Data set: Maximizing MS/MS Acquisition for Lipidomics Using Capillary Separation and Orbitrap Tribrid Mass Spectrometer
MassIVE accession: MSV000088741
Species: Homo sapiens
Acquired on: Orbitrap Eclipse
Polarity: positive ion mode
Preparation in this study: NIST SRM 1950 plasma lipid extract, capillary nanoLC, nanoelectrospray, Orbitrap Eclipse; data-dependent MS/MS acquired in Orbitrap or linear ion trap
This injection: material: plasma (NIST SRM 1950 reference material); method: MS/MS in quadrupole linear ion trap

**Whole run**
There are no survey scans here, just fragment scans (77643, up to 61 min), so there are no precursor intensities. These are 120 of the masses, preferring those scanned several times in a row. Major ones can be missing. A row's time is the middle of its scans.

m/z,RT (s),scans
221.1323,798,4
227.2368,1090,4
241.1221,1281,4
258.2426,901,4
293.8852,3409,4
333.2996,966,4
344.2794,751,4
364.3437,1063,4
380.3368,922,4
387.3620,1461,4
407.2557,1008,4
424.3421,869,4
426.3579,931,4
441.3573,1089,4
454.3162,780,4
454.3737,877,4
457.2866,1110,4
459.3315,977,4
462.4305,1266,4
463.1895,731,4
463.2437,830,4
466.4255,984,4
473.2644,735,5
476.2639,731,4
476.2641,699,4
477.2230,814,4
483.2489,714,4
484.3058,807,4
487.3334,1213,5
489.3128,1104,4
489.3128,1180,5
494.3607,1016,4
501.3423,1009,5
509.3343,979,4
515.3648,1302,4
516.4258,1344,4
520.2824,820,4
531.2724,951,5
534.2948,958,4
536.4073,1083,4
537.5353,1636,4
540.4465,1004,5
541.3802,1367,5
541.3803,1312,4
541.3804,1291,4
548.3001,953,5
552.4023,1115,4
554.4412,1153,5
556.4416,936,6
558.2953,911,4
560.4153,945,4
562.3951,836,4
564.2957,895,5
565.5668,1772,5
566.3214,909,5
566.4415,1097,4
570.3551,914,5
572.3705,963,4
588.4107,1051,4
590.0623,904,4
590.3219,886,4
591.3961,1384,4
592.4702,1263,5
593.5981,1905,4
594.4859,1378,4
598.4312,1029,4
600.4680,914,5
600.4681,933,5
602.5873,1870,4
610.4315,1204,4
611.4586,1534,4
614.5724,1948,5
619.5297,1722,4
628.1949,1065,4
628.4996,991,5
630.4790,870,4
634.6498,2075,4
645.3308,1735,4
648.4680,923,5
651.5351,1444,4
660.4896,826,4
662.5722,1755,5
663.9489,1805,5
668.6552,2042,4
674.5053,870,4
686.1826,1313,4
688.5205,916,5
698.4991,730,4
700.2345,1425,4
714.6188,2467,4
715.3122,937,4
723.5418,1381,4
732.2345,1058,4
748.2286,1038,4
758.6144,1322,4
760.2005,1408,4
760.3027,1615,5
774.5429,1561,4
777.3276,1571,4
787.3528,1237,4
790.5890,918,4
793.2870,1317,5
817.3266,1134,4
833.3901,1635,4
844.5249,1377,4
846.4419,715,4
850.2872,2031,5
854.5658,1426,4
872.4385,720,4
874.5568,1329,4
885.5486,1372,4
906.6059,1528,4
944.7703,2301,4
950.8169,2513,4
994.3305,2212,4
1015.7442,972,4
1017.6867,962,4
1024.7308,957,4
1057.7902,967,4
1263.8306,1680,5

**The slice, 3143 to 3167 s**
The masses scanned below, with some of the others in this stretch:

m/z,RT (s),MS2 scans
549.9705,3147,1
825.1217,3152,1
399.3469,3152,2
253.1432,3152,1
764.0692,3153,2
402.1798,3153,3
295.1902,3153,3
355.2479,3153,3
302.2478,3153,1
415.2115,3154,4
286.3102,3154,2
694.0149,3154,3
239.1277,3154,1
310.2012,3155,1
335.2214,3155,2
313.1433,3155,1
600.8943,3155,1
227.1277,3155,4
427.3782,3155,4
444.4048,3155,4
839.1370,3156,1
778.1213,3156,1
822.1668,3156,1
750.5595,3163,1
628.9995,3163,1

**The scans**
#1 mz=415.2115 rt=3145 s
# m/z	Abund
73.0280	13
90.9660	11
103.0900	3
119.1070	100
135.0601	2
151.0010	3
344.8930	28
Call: Best ion formula, uncertain: C24H31O6+.
Peak formulas, by exact mass: m/z 73.0280 C3H5O2+; m/z 119.1070 C6H15O2+

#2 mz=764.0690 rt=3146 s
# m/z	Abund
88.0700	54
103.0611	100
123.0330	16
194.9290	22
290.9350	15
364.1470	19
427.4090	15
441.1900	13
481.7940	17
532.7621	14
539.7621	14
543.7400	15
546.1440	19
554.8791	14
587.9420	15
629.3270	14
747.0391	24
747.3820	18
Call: Losses from the precursor: NH3 to 747.0391.

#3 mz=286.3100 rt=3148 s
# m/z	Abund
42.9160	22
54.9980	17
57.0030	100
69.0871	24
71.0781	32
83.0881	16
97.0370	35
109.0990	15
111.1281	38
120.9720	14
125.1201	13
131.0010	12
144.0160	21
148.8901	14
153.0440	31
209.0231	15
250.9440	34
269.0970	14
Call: No confident match or formula.

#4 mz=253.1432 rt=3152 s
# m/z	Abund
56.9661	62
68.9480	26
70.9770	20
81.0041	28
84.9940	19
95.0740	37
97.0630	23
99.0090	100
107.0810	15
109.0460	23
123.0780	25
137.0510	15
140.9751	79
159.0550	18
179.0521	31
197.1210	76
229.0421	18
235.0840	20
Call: Unassigned.

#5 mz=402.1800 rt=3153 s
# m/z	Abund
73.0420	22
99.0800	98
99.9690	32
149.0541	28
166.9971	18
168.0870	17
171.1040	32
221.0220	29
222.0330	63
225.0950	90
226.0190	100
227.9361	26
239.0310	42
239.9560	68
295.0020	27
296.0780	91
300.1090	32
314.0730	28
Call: Unassigned.

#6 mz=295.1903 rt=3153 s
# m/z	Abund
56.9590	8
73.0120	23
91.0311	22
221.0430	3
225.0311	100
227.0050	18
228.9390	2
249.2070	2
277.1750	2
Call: Best ion formula, uncertain: C17H27O4+. Another ion of the same compound would help confirm this. Some main peaks are unassigned, so the spectrum may be mixed.

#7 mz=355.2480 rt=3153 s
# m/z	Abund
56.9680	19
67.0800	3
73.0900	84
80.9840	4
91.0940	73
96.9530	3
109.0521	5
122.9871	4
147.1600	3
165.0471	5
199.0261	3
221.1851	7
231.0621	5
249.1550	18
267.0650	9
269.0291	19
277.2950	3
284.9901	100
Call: Best ion formula, uncertain: C20H35O5+. Another ion of the same compound would help confirm this. Some main peaks are unassigned, so the spectrum may be mixed.

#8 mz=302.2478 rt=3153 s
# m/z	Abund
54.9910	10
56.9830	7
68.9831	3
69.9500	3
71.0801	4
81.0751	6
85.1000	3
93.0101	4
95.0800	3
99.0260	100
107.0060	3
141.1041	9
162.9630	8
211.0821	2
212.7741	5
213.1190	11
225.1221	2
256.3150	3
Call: Best ion formula, uncertain: C20H32NO+. Some main peaks are unassigned, so the spectrum may be mixed.

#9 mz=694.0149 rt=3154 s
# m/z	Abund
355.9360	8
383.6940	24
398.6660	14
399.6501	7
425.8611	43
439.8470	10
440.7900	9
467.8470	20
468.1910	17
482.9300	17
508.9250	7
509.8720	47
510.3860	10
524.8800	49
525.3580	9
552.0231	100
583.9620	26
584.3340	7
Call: Reads as inorganic or metal-containing ion.

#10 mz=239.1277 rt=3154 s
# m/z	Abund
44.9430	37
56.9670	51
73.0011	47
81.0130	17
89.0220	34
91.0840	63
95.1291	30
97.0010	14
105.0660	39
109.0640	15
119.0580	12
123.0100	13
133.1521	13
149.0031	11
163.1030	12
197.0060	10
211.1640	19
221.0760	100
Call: Unknown.

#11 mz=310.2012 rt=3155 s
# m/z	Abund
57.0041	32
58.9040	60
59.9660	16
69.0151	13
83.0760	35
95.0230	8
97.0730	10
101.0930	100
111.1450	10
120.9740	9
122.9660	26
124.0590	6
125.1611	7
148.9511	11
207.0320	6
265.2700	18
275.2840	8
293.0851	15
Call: Best ion formula, uncertain: C17H28NO4+. Some main peaks are unassigned, so the spectrum may be mixed.

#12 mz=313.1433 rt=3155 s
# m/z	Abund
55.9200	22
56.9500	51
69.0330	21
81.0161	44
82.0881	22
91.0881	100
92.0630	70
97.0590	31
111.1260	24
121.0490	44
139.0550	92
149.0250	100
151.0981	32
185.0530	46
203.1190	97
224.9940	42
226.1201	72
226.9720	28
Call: Best ion formula, uncertain: C19H21O4+. Some main peaks are unassigned, so the spectrum may be mixed.

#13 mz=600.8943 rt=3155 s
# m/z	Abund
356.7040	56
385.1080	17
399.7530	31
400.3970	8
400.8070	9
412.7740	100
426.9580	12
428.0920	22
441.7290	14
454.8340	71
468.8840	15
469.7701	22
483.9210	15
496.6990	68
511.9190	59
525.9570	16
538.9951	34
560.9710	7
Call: Reads as inorganic or metal-containing ion.

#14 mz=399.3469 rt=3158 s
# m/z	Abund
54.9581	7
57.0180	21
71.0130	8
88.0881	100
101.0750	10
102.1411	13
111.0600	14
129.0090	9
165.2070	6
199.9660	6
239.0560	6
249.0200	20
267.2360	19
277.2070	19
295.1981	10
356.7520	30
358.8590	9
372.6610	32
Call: C24H47O4+; most likely C24H46O4 as [M+H]+. No structure assigned. Some main peaks are unassigned, so the spectrum may be mixed.

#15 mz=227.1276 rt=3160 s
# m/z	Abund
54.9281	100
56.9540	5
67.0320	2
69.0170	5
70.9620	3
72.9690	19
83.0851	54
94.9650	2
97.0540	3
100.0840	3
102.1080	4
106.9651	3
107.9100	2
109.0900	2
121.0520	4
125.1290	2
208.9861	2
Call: Ion formula C12H19O4+; adduct and structure open. A better scan would help confirm this. Some main peaks are unassigned, so the spectrum may be mixed.

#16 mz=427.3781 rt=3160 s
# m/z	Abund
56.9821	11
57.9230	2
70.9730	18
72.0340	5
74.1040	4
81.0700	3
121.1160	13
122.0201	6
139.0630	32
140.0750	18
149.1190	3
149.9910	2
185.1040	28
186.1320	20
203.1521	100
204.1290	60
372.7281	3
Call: Ion formula C26H51O4+; adduct and structure open. A better scan would help confirm this. Some main peaks are unassigned, so the spectrum may be mixed.

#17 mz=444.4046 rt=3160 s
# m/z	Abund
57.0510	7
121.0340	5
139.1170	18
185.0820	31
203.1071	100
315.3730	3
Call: Ion formula C26H54NO4+; adduct and structure open. A better scan would help confirm this.

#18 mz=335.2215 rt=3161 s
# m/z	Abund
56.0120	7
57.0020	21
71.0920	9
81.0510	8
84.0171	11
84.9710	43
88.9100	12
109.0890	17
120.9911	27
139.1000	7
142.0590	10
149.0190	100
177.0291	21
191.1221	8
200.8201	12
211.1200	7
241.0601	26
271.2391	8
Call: Best ion formula, uncertain: C20H31O4+.

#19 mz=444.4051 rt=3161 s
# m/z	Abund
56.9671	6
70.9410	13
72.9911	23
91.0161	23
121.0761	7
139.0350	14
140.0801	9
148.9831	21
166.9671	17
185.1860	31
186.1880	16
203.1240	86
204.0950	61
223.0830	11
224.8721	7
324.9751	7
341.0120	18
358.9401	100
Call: Best ion formula, uncertain: C26H54NO4+. Some main peaks are unassigned, so the spectrum may be mixed.

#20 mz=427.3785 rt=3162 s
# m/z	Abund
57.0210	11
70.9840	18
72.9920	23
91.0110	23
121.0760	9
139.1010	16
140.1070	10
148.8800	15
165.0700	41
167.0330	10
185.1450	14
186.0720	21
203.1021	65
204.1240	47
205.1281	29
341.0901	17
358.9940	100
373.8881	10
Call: Ion formula C26H51O4+; adduct and structure open. A better scan would help confirm this. Some main peaks are unassigned, so the spectrum may be mixed.

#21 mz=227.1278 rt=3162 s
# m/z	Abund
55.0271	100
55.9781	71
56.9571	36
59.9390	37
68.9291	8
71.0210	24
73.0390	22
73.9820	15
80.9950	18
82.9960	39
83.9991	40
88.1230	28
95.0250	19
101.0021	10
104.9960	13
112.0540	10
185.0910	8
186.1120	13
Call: Ion formula C12H19O4+; adduct and structure open. A better scan would help confirm this. Some main peaks are unassigned, so the spectrum may be mixed.

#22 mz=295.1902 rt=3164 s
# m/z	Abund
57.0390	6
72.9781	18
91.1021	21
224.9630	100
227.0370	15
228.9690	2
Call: Reads as siloxane background ion. A better scan would help confirm this.

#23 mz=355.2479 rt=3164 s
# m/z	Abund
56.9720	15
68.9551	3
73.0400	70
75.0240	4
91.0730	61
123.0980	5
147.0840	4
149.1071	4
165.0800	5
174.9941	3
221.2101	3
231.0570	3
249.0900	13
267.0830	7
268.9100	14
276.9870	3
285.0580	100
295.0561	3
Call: Reads as siloxane background ion. A better scan would help confirm this.

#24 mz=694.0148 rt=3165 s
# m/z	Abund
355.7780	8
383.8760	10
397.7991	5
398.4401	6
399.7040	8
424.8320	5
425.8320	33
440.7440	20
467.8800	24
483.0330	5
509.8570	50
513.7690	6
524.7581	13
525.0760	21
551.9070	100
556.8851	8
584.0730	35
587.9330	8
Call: Reads as inorganic or metal-containing ion.

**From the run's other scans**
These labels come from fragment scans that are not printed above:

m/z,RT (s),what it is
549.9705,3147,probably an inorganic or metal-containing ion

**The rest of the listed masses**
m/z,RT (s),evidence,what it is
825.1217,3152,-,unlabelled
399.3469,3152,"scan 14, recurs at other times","probably C24H46O4 [M+H]+ (the spectrum may be mixed) (perhaps background, or a peak's tail)"
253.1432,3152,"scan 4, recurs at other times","unlabelled (perhaps background, or a peak's tail)"
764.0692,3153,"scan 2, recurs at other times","unlabelled (perhaps background, or a peak's tail)"
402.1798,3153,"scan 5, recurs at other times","unlabelled (perhaps background, or a peak's tail)"
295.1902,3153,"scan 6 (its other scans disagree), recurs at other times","tentatively C17H27O4+ (the spectrum may be mixed) (perhaps background, or a peak's tail)"
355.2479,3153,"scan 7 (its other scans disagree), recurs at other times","tentatively C20H35O5+ (the spectrum may be mixed) (perhaps background, or a peak's tail)"
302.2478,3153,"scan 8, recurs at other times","tentatively C20H32NO+ (the spectrum may be mixed) (perhaps background, or a peak's tail)"
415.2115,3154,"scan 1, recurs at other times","tentatively C24H31O6+ (perhaps background, or a peak's tail)"
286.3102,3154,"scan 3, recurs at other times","unlabelled (perhaps background, or a peak's tail)"
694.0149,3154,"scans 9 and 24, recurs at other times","probably an inorganic or metal-containing ion (perhaps background, or a peak's tail)"
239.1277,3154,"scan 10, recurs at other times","unlabelled (perhaps background, or a peak's tail)"
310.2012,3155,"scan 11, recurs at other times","tentatively C17H28NO4+ (the spectrum may be mixed) (perhaps background, or a peak's tail)"
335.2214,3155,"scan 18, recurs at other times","tentatively C20H31O4+ (perhaps background, or a peak's tail)"
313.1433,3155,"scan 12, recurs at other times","tentatively C19H21O4+ (the spectrum may be mixed) (perhaps background, or a peak's tail)"
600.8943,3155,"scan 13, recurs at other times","probably an inorganic or metal-containing ion (perhaps background, or a peak's tail)"
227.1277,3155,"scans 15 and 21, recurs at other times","probably C12H19O4+ (the spectrum may be mixed) (perhaps background, or a peak's tail)"
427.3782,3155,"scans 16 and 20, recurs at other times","probably C26H51O4+ (the spectrum may be mixed) (perhaps background, or a peak's tail)"
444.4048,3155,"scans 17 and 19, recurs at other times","probably C26H54NO4+ (perhaps background, or a peak's tail)"
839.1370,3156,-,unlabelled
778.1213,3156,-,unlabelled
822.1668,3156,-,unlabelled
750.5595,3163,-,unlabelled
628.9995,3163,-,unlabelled